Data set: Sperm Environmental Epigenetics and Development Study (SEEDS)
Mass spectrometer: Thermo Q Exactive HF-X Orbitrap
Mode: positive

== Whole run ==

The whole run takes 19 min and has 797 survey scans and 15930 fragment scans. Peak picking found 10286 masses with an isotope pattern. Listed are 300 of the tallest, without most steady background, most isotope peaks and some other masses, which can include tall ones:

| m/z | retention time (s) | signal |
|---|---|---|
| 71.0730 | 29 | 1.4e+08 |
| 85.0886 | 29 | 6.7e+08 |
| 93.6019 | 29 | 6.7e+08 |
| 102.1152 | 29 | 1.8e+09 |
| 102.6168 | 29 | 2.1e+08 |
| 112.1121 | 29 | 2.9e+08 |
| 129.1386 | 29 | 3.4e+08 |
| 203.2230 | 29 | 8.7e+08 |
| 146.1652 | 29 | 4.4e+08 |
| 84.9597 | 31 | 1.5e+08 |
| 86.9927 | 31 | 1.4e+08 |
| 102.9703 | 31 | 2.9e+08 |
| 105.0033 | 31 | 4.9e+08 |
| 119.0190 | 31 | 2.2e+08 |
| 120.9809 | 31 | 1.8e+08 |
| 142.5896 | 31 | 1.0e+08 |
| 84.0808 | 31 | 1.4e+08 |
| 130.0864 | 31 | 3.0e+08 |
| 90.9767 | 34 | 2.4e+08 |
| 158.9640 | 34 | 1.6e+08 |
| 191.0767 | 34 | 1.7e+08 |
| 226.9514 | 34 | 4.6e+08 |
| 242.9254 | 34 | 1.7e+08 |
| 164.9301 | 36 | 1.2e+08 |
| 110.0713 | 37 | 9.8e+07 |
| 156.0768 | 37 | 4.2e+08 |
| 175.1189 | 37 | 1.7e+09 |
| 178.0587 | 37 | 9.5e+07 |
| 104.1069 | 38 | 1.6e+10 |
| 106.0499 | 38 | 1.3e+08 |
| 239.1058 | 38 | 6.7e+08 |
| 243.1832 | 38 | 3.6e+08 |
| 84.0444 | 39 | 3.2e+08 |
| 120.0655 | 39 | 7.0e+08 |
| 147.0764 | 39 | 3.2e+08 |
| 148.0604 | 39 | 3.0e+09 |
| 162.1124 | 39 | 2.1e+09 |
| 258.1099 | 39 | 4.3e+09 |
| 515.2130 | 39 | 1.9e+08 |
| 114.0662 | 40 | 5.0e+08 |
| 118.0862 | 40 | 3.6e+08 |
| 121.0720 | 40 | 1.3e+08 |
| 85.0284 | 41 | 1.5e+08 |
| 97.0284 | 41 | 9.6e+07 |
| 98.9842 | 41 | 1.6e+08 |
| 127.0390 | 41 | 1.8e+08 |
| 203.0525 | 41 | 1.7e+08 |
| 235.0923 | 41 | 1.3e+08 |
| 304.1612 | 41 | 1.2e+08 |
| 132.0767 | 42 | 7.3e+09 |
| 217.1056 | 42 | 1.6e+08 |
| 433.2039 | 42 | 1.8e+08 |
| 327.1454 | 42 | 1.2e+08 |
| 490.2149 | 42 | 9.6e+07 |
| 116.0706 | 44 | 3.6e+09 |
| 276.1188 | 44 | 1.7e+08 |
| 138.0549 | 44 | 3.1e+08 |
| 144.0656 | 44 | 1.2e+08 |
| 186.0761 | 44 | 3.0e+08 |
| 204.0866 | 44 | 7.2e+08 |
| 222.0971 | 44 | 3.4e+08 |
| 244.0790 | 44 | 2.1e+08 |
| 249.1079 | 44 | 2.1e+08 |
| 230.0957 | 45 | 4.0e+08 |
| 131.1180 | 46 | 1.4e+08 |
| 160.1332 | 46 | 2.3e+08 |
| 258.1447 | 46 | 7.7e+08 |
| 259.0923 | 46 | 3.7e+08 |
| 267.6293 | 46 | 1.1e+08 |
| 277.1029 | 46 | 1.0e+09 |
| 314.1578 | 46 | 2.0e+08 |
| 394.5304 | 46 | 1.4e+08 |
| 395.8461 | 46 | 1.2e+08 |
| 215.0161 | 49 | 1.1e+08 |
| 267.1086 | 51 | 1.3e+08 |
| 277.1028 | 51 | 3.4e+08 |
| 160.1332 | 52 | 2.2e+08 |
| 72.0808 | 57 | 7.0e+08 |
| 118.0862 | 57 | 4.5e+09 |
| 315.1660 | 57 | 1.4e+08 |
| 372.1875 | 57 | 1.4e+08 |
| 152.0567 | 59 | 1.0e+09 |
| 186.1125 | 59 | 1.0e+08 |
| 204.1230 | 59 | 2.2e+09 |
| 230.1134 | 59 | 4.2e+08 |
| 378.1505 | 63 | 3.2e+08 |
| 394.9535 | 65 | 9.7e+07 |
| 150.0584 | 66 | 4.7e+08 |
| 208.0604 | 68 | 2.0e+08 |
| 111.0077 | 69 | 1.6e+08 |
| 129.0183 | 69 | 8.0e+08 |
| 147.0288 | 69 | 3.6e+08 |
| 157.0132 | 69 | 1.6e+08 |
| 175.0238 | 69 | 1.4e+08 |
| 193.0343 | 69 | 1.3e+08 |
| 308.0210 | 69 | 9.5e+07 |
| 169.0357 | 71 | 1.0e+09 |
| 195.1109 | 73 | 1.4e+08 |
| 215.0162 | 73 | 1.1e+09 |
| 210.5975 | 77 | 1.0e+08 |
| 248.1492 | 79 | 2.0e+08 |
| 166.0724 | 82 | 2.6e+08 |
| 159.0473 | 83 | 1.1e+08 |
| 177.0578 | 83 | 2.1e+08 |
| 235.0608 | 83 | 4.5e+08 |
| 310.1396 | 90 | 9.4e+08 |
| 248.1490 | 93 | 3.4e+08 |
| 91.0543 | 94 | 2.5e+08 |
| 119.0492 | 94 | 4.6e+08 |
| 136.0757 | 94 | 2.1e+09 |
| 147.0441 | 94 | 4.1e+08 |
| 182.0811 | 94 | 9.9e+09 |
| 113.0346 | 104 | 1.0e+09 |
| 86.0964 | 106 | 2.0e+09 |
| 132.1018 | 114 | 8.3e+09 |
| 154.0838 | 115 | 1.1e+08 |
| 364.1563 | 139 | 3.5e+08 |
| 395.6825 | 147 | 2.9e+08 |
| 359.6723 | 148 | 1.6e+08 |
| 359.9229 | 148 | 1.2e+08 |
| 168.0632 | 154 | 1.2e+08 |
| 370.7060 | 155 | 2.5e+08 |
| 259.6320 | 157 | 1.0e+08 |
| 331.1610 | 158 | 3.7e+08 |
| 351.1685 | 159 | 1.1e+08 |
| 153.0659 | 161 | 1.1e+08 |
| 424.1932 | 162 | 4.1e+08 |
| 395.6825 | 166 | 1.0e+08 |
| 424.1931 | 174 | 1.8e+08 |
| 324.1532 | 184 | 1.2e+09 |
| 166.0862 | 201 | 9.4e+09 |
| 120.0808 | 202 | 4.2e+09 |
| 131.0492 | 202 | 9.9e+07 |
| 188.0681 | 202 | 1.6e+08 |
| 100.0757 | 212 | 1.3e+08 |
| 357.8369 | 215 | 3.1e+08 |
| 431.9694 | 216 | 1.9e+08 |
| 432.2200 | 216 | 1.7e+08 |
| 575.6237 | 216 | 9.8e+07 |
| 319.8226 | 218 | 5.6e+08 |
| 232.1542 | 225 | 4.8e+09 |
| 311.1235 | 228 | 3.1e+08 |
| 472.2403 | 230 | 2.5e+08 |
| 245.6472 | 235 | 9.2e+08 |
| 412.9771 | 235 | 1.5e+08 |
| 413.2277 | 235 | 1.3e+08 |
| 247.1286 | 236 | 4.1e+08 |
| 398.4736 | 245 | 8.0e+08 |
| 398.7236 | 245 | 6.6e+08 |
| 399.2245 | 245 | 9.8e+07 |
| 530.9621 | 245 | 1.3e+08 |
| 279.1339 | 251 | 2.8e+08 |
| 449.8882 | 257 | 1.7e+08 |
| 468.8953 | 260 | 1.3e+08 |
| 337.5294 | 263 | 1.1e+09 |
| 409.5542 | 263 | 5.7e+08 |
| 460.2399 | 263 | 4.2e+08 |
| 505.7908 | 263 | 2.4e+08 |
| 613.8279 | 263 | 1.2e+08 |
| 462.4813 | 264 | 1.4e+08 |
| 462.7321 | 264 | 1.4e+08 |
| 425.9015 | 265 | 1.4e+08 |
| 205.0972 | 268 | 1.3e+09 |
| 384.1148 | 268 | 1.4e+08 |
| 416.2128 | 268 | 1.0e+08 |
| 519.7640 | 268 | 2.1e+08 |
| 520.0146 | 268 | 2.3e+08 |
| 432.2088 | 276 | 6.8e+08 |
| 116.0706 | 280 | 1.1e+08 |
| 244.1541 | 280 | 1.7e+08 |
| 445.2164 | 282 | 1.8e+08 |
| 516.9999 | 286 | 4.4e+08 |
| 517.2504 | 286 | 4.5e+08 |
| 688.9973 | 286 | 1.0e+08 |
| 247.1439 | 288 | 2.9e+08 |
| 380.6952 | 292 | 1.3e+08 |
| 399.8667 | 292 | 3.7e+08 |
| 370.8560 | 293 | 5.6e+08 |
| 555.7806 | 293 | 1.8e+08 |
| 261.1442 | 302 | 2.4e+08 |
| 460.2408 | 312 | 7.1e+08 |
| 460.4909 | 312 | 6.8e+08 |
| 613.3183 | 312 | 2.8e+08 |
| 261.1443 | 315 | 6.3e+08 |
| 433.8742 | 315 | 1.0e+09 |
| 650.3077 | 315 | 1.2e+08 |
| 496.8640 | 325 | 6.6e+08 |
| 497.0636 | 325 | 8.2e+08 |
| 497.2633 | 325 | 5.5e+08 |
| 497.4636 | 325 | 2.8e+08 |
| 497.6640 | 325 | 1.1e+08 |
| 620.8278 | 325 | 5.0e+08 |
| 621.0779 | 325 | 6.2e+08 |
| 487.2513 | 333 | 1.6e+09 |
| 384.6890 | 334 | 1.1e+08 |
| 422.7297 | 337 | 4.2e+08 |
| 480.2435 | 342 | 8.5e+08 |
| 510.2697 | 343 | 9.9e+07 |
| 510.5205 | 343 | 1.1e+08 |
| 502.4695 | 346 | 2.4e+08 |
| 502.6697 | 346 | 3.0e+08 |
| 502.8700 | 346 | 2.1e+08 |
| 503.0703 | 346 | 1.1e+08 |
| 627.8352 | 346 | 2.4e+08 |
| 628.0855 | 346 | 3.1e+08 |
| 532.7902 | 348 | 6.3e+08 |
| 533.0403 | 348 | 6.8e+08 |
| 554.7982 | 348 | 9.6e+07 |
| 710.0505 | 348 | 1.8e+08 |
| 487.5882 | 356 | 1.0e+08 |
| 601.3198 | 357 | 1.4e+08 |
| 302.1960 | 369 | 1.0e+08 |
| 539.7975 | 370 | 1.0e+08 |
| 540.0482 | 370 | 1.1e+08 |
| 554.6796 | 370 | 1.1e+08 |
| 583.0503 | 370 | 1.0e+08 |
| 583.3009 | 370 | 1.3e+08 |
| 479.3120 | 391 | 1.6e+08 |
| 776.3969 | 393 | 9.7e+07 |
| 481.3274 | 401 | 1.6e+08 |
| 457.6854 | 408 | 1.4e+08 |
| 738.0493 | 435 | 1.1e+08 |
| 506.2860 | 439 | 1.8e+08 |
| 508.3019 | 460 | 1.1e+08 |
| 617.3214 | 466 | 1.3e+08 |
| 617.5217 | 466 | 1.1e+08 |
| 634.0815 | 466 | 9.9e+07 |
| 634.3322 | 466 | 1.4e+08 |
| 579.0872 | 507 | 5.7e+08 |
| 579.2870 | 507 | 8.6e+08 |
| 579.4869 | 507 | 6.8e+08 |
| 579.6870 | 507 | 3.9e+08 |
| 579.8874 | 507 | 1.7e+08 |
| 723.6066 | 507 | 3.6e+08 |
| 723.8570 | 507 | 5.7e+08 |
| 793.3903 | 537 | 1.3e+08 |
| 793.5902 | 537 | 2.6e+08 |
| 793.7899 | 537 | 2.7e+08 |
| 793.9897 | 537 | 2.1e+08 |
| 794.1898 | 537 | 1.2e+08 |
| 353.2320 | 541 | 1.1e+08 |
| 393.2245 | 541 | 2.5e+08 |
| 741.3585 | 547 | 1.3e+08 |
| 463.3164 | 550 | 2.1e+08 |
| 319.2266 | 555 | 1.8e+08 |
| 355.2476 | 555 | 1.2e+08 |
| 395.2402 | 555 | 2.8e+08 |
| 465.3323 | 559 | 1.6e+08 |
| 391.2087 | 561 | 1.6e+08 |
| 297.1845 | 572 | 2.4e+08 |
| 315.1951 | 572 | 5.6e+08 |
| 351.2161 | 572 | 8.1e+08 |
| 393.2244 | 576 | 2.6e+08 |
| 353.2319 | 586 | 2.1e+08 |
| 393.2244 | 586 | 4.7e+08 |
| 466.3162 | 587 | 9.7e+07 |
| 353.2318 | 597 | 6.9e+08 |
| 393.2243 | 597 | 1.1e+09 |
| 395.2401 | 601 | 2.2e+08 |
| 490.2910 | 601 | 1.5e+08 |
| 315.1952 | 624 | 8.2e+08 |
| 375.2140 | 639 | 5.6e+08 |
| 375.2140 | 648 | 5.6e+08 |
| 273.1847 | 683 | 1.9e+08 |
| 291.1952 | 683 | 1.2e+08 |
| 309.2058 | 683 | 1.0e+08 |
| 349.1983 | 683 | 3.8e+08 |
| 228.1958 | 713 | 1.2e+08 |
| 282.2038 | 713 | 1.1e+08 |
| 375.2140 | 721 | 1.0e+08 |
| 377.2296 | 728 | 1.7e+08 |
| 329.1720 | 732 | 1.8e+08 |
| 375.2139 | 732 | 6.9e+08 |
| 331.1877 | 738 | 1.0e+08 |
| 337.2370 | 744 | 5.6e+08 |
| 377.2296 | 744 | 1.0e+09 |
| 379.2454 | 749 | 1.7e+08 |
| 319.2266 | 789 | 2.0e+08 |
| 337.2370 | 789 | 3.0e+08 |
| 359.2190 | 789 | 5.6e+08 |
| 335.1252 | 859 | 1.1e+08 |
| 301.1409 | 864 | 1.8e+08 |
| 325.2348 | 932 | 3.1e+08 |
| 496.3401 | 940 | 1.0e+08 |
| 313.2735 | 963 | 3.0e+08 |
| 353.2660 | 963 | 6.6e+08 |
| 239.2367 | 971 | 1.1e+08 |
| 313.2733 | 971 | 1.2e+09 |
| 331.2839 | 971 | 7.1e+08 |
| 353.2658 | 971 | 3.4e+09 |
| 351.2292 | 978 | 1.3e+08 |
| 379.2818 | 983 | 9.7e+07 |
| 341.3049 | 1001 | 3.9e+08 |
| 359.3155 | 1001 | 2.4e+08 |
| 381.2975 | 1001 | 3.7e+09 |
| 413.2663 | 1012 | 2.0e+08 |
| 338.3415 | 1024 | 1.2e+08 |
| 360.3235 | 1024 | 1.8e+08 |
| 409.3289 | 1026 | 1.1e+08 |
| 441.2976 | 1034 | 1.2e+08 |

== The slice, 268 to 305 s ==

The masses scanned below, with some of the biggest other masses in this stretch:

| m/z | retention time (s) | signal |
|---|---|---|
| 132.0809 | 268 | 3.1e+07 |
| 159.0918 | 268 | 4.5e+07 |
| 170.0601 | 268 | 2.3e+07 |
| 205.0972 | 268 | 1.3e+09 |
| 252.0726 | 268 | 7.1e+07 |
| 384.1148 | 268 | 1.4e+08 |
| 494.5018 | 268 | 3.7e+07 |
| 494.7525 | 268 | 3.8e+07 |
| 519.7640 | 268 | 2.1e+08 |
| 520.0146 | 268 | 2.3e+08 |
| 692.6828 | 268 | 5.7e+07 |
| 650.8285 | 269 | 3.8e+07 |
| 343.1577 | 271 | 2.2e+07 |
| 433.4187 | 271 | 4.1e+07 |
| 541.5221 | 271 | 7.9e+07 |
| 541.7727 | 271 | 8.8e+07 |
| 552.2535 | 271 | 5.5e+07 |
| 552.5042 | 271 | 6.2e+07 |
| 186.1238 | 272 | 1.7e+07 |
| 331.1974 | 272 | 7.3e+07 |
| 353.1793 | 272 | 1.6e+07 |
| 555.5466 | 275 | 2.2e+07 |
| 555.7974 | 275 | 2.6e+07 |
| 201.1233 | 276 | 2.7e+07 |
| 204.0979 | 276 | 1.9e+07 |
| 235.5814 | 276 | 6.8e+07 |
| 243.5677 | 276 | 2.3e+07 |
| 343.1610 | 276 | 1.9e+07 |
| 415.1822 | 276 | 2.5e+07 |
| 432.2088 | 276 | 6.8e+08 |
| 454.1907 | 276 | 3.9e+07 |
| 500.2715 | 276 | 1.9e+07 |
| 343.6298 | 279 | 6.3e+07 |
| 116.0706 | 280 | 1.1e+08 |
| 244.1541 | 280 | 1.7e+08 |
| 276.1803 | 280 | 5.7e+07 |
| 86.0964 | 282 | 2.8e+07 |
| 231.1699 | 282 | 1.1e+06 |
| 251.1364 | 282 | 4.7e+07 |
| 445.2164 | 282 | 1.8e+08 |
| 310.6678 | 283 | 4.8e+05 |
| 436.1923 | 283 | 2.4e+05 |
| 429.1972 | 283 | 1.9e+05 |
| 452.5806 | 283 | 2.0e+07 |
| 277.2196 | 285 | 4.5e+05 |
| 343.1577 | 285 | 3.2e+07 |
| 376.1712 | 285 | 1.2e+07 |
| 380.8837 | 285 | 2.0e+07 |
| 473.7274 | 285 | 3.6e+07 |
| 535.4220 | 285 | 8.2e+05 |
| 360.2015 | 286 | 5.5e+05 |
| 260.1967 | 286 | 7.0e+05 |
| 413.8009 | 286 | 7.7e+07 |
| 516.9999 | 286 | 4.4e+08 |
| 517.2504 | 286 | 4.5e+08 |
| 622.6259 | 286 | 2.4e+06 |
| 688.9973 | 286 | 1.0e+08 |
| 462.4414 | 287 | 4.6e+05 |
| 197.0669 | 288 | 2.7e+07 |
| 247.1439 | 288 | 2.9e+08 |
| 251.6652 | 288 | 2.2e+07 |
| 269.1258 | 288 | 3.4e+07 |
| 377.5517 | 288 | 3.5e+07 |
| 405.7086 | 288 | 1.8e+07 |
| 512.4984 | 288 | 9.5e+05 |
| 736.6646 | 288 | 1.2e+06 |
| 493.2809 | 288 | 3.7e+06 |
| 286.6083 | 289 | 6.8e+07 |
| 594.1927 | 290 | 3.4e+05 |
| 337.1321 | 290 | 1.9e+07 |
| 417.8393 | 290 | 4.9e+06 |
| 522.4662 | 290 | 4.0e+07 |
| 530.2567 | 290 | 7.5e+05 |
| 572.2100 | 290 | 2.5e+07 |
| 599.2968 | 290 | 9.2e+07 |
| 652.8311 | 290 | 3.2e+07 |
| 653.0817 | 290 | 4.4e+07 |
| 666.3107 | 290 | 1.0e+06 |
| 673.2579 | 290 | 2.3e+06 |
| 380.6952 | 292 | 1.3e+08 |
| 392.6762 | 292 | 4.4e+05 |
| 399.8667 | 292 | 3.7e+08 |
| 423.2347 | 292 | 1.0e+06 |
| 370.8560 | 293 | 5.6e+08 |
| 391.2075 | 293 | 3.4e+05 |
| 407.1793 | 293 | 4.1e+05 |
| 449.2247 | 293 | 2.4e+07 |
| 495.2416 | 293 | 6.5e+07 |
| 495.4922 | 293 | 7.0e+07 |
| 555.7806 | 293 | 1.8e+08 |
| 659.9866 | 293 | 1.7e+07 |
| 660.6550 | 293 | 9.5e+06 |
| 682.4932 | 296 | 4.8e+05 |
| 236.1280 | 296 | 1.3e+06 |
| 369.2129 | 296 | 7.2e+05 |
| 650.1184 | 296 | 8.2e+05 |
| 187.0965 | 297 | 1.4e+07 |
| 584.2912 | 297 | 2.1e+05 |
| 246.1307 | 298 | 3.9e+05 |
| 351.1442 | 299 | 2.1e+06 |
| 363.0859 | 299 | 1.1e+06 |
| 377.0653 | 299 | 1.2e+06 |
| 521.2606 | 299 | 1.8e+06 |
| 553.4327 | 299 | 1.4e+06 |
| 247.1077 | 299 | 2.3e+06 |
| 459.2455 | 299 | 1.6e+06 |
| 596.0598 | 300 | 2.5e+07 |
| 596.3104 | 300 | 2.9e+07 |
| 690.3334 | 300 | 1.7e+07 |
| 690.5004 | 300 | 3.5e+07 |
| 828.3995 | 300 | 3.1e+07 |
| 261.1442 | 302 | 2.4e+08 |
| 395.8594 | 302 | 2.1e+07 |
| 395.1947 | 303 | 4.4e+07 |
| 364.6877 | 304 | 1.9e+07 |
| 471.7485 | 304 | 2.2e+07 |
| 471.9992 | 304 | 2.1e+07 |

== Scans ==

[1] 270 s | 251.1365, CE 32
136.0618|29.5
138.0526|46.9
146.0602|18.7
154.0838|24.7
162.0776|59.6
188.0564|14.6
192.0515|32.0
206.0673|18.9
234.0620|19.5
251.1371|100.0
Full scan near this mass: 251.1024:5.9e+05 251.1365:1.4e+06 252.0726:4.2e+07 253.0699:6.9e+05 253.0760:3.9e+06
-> The ion is C11H20N2NaO3+. A better scan would help confirm this.

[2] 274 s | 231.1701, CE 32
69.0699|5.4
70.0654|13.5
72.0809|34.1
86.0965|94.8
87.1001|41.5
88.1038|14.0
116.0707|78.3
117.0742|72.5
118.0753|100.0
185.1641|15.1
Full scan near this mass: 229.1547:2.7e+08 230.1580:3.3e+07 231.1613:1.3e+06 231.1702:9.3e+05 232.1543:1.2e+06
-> Low-mass fragments fit 116.0707 C5H10NO2+, 86.0965 C5H12N+, 72.0809 C4H10N+, 70.0654 C4H8N+, 69.0699 C5H9+. The spectrum may be mixed.

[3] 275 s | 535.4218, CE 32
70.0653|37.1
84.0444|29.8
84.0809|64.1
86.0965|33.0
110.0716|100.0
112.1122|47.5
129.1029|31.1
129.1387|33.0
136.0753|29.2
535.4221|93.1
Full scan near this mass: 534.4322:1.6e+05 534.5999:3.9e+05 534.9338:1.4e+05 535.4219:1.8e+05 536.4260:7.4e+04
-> Tentative composition C30H55N4O4+. Confidence 0.81. The spectrum may be mixed.
Fragment ions: 70.0653: C4H8N+ | 84.0444: C4H6NO+ | 84.0809: C5H10N+ | 86.0965: C5H12N+ | 110.0716: C5H8N3+ | 112.1122: C7H14N+ | 129.1029: C6H13N2O+ | 129.1387: C7H17N2+ | 136.0753: C8H10NO+ | 535.4221: C30H55N4O4+ precursor

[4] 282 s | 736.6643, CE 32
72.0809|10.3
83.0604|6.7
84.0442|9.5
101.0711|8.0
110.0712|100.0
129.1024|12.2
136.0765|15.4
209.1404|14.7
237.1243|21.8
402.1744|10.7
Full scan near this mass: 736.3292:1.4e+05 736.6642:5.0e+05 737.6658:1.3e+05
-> Low-mass fragments fit 129.1024 C6H13N2O+, 110.0712 C5H8N3+, 101.0711 C4H9N2O+, 84.0442 C4H6NO+, 83.0604 C4H7N2+, 72.0809 C4H10N+.

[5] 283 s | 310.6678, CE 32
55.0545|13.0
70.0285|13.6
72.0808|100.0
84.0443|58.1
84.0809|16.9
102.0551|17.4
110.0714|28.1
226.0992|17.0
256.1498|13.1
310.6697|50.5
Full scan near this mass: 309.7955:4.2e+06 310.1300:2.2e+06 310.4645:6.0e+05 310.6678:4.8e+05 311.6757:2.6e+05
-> Low-mass fragments fit 110.0714 C5H8N3+, 102.0551 C4H8NO2+, 84.0809 C5H10N+, 84.0443 C4H6NO+, 72.0808 C4H10N+, 70.0285 C3H4NO+, 55.0545 C4H7+. The spectrum may be mixed.

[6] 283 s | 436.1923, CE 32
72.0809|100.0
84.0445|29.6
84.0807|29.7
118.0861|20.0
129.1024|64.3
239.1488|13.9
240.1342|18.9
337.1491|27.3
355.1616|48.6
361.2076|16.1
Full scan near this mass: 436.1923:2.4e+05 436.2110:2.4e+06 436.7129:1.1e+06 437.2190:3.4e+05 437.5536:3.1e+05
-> Low-mass fragments fit 129.1024 C6H13N2O+, 118.0861 C5H12NO2+, 84.0807 C5H10N+, 84.0445 C4H6NO+, 72.0809 C4H10N+. The spectrum may be mixed.

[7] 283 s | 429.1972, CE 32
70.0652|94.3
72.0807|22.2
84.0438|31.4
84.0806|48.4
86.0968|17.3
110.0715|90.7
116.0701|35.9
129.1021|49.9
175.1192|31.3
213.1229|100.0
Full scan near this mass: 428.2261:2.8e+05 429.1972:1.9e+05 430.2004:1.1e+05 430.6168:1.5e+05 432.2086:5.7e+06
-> Low-mass fragments fit 129.1021 C6H13N2O+, 116.0701 C5H10NO2+, 110.0715 C5H8N3+, 86.0968 C5H12N+, 84.0806 C5H10N+, 72.0807 C4H10N+, 70.0652 C4H8N+.

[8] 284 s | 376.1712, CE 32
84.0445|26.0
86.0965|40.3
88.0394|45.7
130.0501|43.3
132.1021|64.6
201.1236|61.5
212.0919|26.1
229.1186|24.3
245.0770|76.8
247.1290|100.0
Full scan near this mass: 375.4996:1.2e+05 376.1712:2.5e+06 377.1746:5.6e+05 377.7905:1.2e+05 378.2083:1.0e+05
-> Tentatively CC(C)CC(NC(=O)CCC(N)C(=O)O)C(=O)NC(CC(=O)O)C(=O)O or a related isomer (C15H25N3O8, [M+H]+). Confidence 0.51. Class: Carboxylic acids and derivatives.
Fragment ions: 84.0445: C4H6NO+ | 86.0965: C5H12N+ | 88.0394: C3H6NO2+ | 130.0501: C5H8NO3+ | 132.1021: C6H14NO2+ | 201.1236: C9H17N2O3+ | 212.0919: C10H14NO4+ | 229.1186: C10H17N2O4+ | 245.0770: C9H13N2O6+ | 247.1290: C10H19N2O5+

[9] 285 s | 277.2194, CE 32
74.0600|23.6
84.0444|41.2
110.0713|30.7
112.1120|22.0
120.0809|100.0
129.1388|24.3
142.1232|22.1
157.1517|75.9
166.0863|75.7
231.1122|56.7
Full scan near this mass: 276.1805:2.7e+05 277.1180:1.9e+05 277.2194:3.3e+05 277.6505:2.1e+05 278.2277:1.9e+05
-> Low-mass fragments fit 74.0600 C3H8NO+. The spectrum may be mixed.

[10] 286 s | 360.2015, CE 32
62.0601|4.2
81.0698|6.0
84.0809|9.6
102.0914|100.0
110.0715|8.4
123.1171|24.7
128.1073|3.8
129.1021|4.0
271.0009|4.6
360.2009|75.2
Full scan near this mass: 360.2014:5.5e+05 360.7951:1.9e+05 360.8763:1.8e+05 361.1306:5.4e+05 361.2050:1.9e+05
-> Ion C17H30NO7+, likely [M+H]+ of C17H29NO7; structure open. Confidence 0.90.
Structure candidates for C17H29NO7 [M+H]+, most likely first: CC1(C)CC(OC(=O)CC(CC(=O)O)C(=O)O)CC(C)(C)N1CCO (in silico): 0.13 | not listed: 0.87
Fragment ions: 62.0601: C2H8NO+ | 81.0698: C6H9+ | 84.0809: C5H10N+ | 102.0914: C5H12NO+ | 123.1171: C9H15+ | 360.2009: C17H30NO7+ precursor

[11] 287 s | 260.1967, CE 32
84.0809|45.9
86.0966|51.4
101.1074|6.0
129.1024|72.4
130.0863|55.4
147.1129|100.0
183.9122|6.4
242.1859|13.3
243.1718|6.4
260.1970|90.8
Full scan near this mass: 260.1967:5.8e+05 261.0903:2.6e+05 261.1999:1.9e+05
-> isoleucyl-lysine, C12H25N3O3, [M+H]+, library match (level 2). SMILES CCC(C)C(N)C(=O)NC(CCCCN)C(=O)O Regioisomers cannot be ruled out by MS2. (Carboxylic acids and derivatives).
Fragment ions: 84.0809: C5H10N+ | 86.0966: C5H12N+ | 101.1074: C5H13N2+ | 129.1024: C6H13N2O+ | 130.0863: C6H12NO2+ | 147.1129: C6H15N2O2+ | 242.1859: C12H24N3O2+ loss of H2O | 260.1970: C12H26N3O3+ precursor

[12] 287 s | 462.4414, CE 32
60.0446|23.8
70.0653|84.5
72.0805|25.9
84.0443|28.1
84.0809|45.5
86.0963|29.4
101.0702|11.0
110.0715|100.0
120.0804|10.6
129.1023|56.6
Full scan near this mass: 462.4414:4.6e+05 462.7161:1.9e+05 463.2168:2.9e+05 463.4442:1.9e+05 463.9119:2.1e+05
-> C29H56N3O+ fits the precursor's mass; [M+H]+ of C29H55N3O. Structure not assigned.
Fragment ions: 60.0446: C2H6NO+ | 70.0653: C4H8N+ | 72.0805: C4H10N+ | 84.0443: C4H6NO+ | 84.0809: C5H10N+ | 86.0963: C5H12N+ | 101.0702: C4H9N2O+ | 110.0715: C5H8N3+ | 120.0804: C8H10N+ | 129.1023: C6H13N2O+

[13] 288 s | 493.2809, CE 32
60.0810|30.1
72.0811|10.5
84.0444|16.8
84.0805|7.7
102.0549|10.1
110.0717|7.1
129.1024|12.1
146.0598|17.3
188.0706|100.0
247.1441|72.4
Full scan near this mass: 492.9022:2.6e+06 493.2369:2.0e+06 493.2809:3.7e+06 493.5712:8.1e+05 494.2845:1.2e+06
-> The ion is C28H37N4O4+. Confidence 0.97.
Fragment ions: 60.0810: C3H10N+ | 72.0811: C4H10N+ | 84.0444: C4H6NO+ | 84.0805: C5H10N+ | 102.0549: C4H8NO2+ | 110.0717: C5H8N3+ | 129.1024: C6H13N2O+ | 146.0598: C9H8NO+ | 188.0706: C11H10NO2+ | 247.1441: C14H19N2O2+

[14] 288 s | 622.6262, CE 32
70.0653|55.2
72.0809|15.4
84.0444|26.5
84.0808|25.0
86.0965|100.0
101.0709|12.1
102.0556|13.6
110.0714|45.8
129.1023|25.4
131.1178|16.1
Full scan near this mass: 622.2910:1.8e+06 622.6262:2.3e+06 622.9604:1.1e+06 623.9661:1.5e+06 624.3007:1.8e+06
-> Low-mass fragments fit 131.1178 C6H15N2O+, 129.1023 C6H13N2O+, 110.0714 C5H8N3+, 102.0556 C4H8NO2+, 101.0709 C4H9N2O+, 86.0965 C5H12N+, 84.0808 C5H10N+, 84.0444 C4H6NO+, 72.0809 C4H10N+, 70.0653 C4H8N+. The spectrum may be mixed.

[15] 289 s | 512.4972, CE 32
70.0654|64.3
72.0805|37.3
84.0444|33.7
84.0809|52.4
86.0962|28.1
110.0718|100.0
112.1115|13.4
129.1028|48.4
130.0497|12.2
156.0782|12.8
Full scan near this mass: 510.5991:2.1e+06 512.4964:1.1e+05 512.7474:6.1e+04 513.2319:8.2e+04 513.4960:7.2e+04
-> Low-mass fragments fit 130.0497 C5H8NO3+, 129.1028 C6H13N2O+, 112.1115 C7H14N+, 86.0962 C5H12N+, 84.0809 C5H10N+, 84.0444 C4H6NO+, 72.0805 C4H10N+, 70.0654 C4H8N+. The spectrum may be mixed.

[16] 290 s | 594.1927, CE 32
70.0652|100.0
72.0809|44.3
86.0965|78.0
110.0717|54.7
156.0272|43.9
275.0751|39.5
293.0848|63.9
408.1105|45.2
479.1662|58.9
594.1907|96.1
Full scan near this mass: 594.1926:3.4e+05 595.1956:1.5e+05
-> Ion C25H29N7NaO9+, likely [M+Na]+ of C25H29N7O9; structure open. Confidence 0.93. Class: Polypeptides. Another ion of the same compound would help confirm this.
Fragment ions: 70.0652: C4H8N+ | 72.0809: C4H10N+ | 86.0965: C5H12N+ | 110.0717: C5H8N3+ | 275.0751: C10H12N4NaO4+ | 408.1105: C23H14N5O3+ | 594.1907: C25H29N7NaO9+ precursor

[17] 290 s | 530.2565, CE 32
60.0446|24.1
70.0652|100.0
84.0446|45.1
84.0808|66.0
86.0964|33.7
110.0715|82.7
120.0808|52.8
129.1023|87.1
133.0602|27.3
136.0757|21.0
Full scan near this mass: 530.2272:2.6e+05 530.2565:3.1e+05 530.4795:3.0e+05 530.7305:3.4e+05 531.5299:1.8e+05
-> Low-mass fragments fit 136.0757 C8H10NO+, 129.1023 C6H13N2O+, 120.0808 C8H10N+, 110.0715 C5H8N3+, 86.0964 C5H12N+, 84.0808 C5H10N+, 84.0446 C4H6NO+, 70.0652 C4H8N+, 60.0446 C2H6NO+. The spectrum may be mixed.

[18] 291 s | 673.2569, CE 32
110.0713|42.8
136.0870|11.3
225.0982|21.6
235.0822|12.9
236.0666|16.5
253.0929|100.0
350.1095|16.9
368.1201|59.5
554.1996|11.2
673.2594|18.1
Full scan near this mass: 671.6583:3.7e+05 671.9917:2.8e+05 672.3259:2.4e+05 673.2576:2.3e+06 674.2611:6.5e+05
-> Ion C29H37N8O11+, likely [M+H]+ of C29H36N8O11; structure open. Confidence 0.99. Class: Polypeptides.
Structure candidates for C29H36N8O11 [M+H]+, most likely first: CC(O)C(NC(=O)C(Cc1c[nH]c2ccccc12)NC(=O)C(CC(=O)O)NC(=O)C(Cc1cnc[nH]1)NC(=O)C(N)CC(=O)O)C(=O)O (in silico): 0.19 | not listed: 0.81
Fragment ions: 110.0713: C5H8N3+ | 136.0870: C7H10N3+ | 225.0982: C9H13N4O3+ | 236.0666: C10H10N3O4+ | 554.1996: C25H28N7O8+ | 673.2594: C29H37N8O11+ precursor

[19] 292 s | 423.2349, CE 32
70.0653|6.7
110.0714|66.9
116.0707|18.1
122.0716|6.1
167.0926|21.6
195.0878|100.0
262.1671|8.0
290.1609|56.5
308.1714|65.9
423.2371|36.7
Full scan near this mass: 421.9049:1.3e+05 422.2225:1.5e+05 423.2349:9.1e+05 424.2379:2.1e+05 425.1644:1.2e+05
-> Ion C19H31N6O5+, likely [M+H]+ of C19H30N6O5; structure open. Confidence 1.00. Class: Polypeptides.
Fragment ions: 70.0653: C4H8N+ | 110.0714: C5H8N3+ | 116.0707: C5H10NO2+ | 122.0716: C6H8N3+ | 167.0926: C7H11N4O+ | 195.0878: C8H11N4O2+ | 262.1671: C13H20N5O+ | 290.1609: C14H20N5O2+ | 308.1714: C14H22N5O3+ | 423.2371: C19H31N6O5+ precursor

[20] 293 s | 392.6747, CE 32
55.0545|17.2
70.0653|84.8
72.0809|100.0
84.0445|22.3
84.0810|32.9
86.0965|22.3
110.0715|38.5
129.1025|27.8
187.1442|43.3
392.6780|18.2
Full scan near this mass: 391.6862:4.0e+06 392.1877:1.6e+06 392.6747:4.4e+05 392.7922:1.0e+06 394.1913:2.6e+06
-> Low-mass fragments fit 129.1025 C6H13N2O+, 110.0715 C5H8N3+, 86.0965 C5H12N+, 84.0810 C5H10N+, 84.0445 C4H6NO+, 72.0809 C4H10N+, 70.0653 C4H8N+, 55.0545 C4H7+. The spectrum may be mixed.

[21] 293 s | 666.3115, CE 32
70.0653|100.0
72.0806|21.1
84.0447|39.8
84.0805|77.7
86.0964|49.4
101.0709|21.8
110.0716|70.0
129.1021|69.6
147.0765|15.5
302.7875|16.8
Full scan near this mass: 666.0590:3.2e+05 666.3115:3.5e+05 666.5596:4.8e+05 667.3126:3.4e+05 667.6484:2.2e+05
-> Low-mass fragments fit 147.0765 C5H11N2O3+, 129.1021 C6H13N2O+, 110.0716 C5H8N3+, 101.0709 C4H9N2O+, 86.0964 C5H12N+, 84.0805 C5H10N+, 84.0447 C4H6NO+, 72.0806 C4H10N+, 70.0653 C4H8N+. The spectrum may be mixed.

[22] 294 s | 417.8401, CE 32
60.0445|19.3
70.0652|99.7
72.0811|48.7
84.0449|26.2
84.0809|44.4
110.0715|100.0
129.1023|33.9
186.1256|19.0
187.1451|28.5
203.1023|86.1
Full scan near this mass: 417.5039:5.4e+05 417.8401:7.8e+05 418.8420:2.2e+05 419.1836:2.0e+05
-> Low-mass fragments fit 129.1023 C6H13N2O+, 110.0715 C5H8N3+, 84.0809 C5H10N+, 84.0449 C4H6NO+, 72.0811 C4H10N+, 70.0652 C4H8N+, 60.0445 C2H6NO+.

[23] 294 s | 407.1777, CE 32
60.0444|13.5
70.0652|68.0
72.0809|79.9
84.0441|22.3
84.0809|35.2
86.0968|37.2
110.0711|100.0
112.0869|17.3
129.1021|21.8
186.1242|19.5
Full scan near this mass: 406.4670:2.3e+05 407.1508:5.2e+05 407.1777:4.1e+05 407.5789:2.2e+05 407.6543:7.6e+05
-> Low-mass fragments fit 129.1021 C6H13N2O+, 112.0869 C5H10N3+, 110.0711 C5H8N3+, 86.0968 C5H12N+, 84.0809 C5H10N+, 84.0441 C4H6NO+, 72.0809 C4H10N+, 70.0652 C4H8N+, 60.0444 C2H6NO+. The spectrum may be mixed.

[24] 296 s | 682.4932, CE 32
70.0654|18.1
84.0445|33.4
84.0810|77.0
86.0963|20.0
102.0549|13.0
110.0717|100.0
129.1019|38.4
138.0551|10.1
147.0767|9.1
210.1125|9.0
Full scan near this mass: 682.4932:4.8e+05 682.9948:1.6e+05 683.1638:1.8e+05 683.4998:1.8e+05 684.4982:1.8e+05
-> Tentative formulas, best first: C44H64N3O3+ 0.16. Low-mass fragments fit 147.0767 C5H11N2O3+, 138.0551 C7H8NO2+, 129.1019 C6H13N2O+, 110.0717 C5H8N3+, 102.0549 C4H8NO2+, 86.0963 C5H12N+, 84.0810 C5H10N+, 84.0445 C4H6NO+, 70.0654 C4H8N+.

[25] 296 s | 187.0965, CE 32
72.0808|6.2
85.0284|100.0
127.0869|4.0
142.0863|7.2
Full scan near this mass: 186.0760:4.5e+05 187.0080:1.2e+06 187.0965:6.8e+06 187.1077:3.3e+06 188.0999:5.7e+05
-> The ion is C9H15O4+. Confidence 0.94.
Structure candidates for C9H14O4 [M+H]+, most likely first: (5-oxooxolan-3-yl) 3-methylbutanoate, CC(C)CC(=O)OC1COC(=O)C1: 0.18 | (5-oxooxolan-3-yl) 2-methylbutanoate, CCC(C)C(=O)OC1COC(=O)C1: 0.04 | (5-oxooxolan-3-yl) pentanoate, CCCCC(=O)OC1COC(=O)C1: 0.03 | not listed: 0.75
Fragment ions: 85.0284: C4H5O2+

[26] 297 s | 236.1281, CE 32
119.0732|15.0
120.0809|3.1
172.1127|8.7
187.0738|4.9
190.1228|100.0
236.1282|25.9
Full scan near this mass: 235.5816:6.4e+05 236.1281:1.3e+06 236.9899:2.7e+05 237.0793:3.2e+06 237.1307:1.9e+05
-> Ion C13H18NO3+, likely [M+H]+ of C13H17NO3; structure open. Confidence 0.99. Class: Carboxylic acids and derivatives.
Structure candidates for C13H17NO3 [M+H]+, most likely first: CC(=O)C(C)NC(Cc1ccccc1)C(=O)O (in silico): 0.19 | not listed: 0.81
Fragment ions: 119.0732: C8H9N+• | 172.1127: C12H14N+ loss of CH2O2 + H2O | 190.1228: C12H16NO+ loss of CH2O2 | 236.1282: C13H18NO3+ precursor

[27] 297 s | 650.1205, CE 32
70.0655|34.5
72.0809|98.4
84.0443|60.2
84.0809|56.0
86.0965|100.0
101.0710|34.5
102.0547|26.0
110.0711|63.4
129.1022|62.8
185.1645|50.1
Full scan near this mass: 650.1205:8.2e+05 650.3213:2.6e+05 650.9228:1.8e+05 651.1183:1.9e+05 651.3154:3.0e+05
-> Low-mass fragments fit 129.1022 C6H13N2O+, 110.0711 C5H8N3+, 102.0547 C4H8NO2+, 101.0710 C4H9N2O+, 86.0965 C5H12N+, 84.0809 C5H10N+, 84.0443 C4H6NO+, 72.0809 C4H10N+, 70.0655 C4H8N+.

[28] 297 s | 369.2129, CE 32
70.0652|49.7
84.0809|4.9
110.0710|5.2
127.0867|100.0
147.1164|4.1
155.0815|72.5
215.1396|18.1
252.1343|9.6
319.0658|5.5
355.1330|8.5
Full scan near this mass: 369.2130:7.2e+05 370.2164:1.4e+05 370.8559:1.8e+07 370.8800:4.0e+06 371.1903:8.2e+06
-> Ion C17H29N4O5+, likely [M+H]+ of C17H28N4O5; structure open. Confidence 0.98. Class: Polypeptides.
Structure candidates for C17H28N4O5 [M+H]+, most likely first: CC(C)C(NC(=O)C1CCCN1C(=O)C1CCCN1C(=O)CN)C(=O)O (in silico): 0.22 | not listed: 0.78
Fragment ions: 70.0652: C4H8N+ | 84.0809: C5H10N+ | 110.0710: C5H8N3+ | 127.0867: C6H11N2O+ | 147.1164: C11H15+ | 155.0815: C7H11N2O2+ | 215.1396: C10H19N2O3+ | 252.1343: C12H18N3O3+

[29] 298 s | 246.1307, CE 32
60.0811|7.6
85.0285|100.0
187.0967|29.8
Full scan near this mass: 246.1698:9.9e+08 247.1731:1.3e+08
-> Low-mass fragments fit 60.0811 C3H10N+. The spectrum may be mixed.

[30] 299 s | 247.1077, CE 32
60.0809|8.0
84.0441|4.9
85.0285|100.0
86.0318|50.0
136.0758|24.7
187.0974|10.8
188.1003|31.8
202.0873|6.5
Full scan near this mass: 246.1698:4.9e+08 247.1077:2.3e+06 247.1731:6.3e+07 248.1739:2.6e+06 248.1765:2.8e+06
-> The ion is C13H15N2O3+. Confidence 0.96. Class: Carboxylic acids and derivatives.
Fragment ions: 60.0809: C3H10N+ | 84.0441: C4H6NO+ | 85.0285: C4H5O2+ | 136.0758: C8H10NO+ | 202.0873: C12H12NO2+ loss of CH3NO

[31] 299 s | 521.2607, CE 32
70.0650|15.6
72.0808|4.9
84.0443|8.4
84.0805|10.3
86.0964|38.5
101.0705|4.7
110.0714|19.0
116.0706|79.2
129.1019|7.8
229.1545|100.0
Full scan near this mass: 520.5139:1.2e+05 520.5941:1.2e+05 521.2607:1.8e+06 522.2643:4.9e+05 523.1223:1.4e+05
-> The ion is C25H37N4O8+. Confidence 0.96.
Fragment ions: 70.0650: C4H8N+ | 72.0808: C4H10N+ | 84.0443: C4H6NO+ | 84.0805: C5H10N+ | 86.0964: C5H12N+ | 101.0705: C4H9N2O+ | 110.0714: C5H8N3+ | 116.0706: C5H10NO2+ | 129.1019: C6H13N2O+ | 229.1545: C11H21N2O3+

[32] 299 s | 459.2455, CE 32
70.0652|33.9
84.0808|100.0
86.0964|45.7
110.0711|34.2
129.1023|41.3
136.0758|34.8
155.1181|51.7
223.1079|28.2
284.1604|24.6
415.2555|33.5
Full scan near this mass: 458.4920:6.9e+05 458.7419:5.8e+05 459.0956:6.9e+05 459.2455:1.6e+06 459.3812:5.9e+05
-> Tentative formulas, best first: C20H35N4O8+ 0.30. Losses from the precursor: CO2 to 415.2555. Low-mass fragments fit 155.1181 C8H15N2O+, 136.0758 C8H10NO+, 129.1023 C6H13N2O+, 110.0711 C5H8N3+, 86.0964 C5H12N+, 84.0808 C5H10N+, 70.0652 C4H8N+. The spectrum may be mixed.

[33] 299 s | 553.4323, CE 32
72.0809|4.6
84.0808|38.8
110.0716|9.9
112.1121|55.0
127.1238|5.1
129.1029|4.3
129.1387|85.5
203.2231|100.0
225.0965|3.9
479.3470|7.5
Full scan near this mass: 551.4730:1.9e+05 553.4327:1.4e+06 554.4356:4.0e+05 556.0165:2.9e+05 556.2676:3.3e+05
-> Tentative formulas, best first: C30H57N4O5+ 0.30. Low-mass fragments fit 129.1387 C7H17N2+, 112.1121 C7H14N+, 110.0716 C5H8N3+, 84.0808 C5H10N+.

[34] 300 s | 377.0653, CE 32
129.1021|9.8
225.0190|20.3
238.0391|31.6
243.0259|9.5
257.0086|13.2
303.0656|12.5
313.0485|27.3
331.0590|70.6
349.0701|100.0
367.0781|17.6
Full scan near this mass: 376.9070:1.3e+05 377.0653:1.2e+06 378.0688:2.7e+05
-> Losses from the precursor: CO to 349.0701, CH2O2 to 331.0590, CH2O2 + H2O to 313.0485, C2H2O3 to 303.0656. Low-mass fragments fit 129.1021 C6H13N2O+.

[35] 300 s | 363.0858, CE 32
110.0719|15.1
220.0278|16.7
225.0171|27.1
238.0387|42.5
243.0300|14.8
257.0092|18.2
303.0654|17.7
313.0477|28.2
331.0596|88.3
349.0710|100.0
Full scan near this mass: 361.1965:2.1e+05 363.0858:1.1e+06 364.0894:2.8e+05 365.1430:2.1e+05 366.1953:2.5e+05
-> Losses from the precursor: CH4O to 331.0596, C2H4O2 to 303.0654.

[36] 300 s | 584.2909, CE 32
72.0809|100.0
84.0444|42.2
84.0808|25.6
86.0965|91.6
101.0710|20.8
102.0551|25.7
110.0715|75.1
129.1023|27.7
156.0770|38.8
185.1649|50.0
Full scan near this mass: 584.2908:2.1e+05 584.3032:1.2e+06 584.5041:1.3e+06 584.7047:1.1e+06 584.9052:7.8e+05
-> Low-mass fragments fit 156.0770 C6H10N3O2+, 129.1023 C6H13N2O+, 110.0715 C5H8N3+, 102.0551 C4H8NO2+, 101.0710 C4H9N2O+, 86.0965 C5H12N+, 84.0808 C5H10N+, 84.0444 C4H6NO+, 72.0809 C4H10N+. The spectrum may be mixed.

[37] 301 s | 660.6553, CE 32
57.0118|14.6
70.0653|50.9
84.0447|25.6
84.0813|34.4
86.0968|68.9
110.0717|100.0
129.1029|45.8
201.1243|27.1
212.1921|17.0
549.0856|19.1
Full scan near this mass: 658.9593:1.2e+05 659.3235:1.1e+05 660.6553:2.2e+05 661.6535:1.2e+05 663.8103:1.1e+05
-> Low-mass fragments fit 129.1029 C6H13N2O+, 110.0717 C5H8N3+, 86.0968 C5H12N+, 84.0813 C5H10N+, 84.0447 C4H6NO+, 70.0653 C4H8N+.

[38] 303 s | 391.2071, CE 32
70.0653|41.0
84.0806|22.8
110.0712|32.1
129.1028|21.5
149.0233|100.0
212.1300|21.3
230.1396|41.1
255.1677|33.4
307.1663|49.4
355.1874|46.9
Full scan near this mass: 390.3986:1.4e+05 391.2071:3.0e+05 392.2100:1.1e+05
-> Ion C17H31N2O8+, likely [M+H]+ of C17H30N2O8; structure open. Confidence 0.92. Class: Carboxylic acids and derivatives. A better scan would help confirm this.
Structure candidates for C17H30N2O8 [M+H]+, most likely first: CC(C)CC(NCC(=O)C(O)C(O)C(O)CO)C(=O)N1CCCC1C(=O)O (in silico): 0.13 | not listed: 0.87
Fragment ions: 70.0653: C4H8N+ | 84.0806: C5H10N+ | 129.1028: C6H13N2O+ | 149.0233: C8H5O3+ | 212.1300: C14H16N2+• | 230.1396: C11H20NO4+ | 307.1663: C16H23N2O4+ | 355.1874: C17H27N2O6+ loss of 2 H2O

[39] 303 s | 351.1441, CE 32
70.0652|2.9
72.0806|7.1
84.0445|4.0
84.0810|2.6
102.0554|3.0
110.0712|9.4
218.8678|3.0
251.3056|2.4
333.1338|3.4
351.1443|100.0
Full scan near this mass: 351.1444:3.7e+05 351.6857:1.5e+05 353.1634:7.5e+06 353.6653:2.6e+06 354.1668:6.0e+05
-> Tentative formulas, best first: C19H19N4O3+ 0.11. Losses from the precursor: H2O to 333.1338. Low-mass fragments fit 110.0712 C5H8N3+, 102.0554 C4H8NO2+, 84.0810 C5H10N+, 84.0445 C4H6NO+, 72.0806 C4H10N+, 70.0652 C4H8N+.

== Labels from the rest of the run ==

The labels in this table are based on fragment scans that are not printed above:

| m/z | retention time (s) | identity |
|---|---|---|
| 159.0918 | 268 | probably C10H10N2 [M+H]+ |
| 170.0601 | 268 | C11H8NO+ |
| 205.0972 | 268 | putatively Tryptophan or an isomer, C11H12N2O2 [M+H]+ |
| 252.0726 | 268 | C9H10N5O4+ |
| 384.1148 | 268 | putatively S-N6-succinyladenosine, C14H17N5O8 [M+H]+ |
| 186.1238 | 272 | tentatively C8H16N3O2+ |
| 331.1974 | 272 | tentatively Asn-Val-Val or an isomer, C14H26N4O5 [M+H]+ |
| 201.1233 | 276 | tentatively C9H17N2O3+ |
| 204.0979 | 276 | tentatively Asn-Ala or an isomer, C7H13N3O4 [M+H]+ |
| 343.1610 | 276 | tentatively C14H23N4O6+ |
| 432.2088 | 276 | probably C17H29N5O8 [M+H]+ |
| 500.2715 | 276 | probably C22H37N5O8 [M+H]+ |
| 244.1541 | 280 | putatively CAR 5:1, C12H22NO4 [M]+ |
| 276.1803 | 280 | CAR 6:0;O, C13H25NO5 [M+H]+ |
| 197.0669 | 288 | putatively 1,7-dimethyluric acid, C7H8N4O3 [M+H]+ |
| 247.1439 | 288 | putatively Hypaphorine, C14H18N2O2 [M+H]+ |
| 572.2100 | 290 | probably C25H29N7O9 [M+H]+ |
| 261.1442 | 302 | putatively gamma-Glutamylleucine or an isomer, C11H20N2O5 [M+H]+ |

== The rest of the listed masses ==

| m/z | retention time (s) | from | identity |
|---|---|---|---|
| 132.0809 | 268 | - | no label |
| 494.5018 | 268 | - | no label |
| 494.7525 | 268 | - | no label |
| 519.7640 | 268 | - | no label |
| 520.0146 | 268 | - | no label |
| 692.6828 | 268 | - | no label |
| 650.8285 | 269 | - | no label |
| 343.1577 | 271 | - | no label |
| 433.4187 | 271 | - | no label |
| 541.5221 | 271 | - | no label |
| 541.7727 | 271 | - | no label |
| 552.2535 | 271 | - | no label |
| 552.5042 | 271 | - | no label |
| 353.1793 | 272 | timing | probably [M+Na]+ of the molecule that gives 331.1974 (tentatively Asn-Val-Val or an isomer) |
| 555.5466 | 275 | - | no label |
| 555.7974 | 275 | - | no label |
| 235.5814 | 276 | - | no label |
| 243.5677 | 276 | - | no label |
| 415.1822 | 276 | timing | probably [M+H-NH3]+ of the molecule that gives 432.2088 (C17H29N5O8) |
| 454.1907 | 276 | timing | probably [M+Na]+ of the molecule that gives 432.2088 (C17H29N5O8) |
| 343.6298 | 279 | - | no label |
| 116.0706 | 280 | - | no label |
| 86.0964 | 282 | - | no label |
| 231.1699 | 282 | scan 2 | no label |
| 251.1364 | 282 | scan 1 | probably C11H20N2NaO3+ |
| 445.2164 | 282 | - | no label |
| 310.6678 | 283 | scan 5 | no label |
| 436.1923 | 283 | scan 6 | no label |
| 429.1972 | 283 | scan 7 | no label |
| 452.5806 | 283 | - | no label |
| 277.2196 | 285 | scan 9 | no label |
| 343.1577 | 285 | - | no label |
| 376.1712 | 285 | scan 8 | tentatively CC(C)CC(NC(=O)CCC(N)C(=O)O)C(=O)NC(CC(=O)O)C(=O)O or an isomer, C15H25N3O8 [M+H]+ |
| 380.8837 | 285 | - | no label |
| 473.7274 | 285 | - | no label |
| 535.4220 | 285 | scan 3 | tentatively C30H55N4O4+ (the spectrum may be mixed) |
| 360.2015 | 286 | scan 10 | probably C17H29NO7 [M+H]+ |
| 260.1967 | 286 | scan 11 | putatively isoleucyl-lysine or an isomer, C12H25N3O3 [M+H]+ |
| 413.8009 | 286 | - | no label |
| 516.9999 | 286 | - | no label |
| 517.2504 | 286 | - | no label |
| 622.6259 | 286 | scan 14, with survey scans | probably an isotope peak of 622.2920 |
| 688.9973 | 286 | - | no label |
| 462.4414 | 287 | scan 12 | probably C29H55N3O [M+H]+ |
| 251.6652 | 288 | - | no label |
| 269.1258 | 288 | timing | probably [M+Na]+ of the molecule that gives 247.1439 (putatively Hypaphorine) |
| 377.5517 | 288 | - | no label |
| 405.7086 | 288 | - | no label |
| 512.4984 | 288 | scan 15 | no label |
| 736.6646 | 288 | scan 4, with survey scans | probably an isotope peak of 736.3303 |
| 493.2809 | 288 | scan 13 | C28H37N4O4+ |
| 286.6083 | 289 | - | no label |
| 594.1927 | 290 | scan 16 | probably C25H29N7O9 [M+Na]+ |
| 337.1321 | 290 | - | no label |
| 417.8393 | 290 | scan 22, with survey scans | probably an isotope peak of 417.5034 |
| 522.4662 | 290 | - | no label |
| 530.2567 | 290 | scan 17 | no label |
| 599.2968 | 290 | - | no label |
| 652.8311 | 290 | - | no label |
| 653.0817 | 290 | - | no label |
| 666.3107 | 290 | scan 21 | no label |
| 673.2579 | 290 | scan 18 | probably C29H36N8O11 [M+H]+ |
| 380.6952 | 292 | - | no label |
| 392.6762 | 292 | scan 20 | no label |
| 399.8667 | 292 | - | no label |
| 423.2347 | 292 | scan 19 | probably C19H30N6O5 [M+H]+ |
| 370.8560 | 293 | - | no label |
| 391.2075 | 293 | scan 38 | probably C17H30N2O8 [M+H]+ |
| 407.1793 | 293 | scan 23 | no label |
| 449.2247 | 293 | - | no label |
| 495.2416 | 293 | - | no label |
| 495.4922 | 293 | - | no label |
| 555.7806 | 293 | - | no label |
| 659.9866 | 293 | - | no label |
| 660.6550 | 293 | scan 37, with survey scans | probably an isotope peak of 659.9866 |
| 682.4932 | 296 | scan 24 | no label |
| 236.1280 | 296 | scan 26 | probably C13H17NO3 [M+H]+ |
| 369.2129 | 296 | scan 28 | probably C17H28N4O5 [M+H]+ |
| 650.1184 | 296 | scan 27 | no label |
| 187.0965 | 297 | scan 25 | C9H15O4+ |
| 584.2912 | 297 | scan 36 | no label |
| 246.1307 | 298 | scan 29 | no label |
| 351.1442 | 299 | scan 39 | no label |
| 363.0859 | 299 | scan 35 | no label |
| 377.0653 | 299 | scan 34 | no label |
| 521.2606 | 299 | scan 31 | C25H37N4O8+ |
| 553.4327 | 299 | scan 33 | no label |
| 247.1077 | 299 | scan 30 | C13H15N2O3+ |
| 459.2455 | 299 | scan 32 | no label |
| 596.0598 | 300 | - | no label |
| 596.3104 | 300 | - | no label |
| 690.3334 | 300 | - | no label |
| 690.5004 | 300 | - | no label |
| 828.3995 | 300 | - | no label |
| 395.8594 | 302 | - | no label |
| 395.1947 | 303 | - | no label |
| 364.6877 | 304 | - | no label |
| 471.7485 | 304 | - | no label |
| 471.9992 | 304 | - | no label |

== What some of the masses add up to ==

- At 272 s, 2 masses probably come from one molecule, tentatively Asn-Val-Val or an isomer (C14H26N4O5): 331.1974 [M+H]+ and 353.1793 [M+Na]+.
- At 276 s, 3 masses probably come from one molecule, C17H29N5O8: 432.2088 [M+H]+, 454.1907 [M+Na]+ and 415.1822 [M+H-NH3]+.
- At 288 s, 2 masses probably come from one molecule, putatively Hypaphorine (C14H18N2O2): 247.1439 [M+H]+ and 269.1258 [M+Na]+.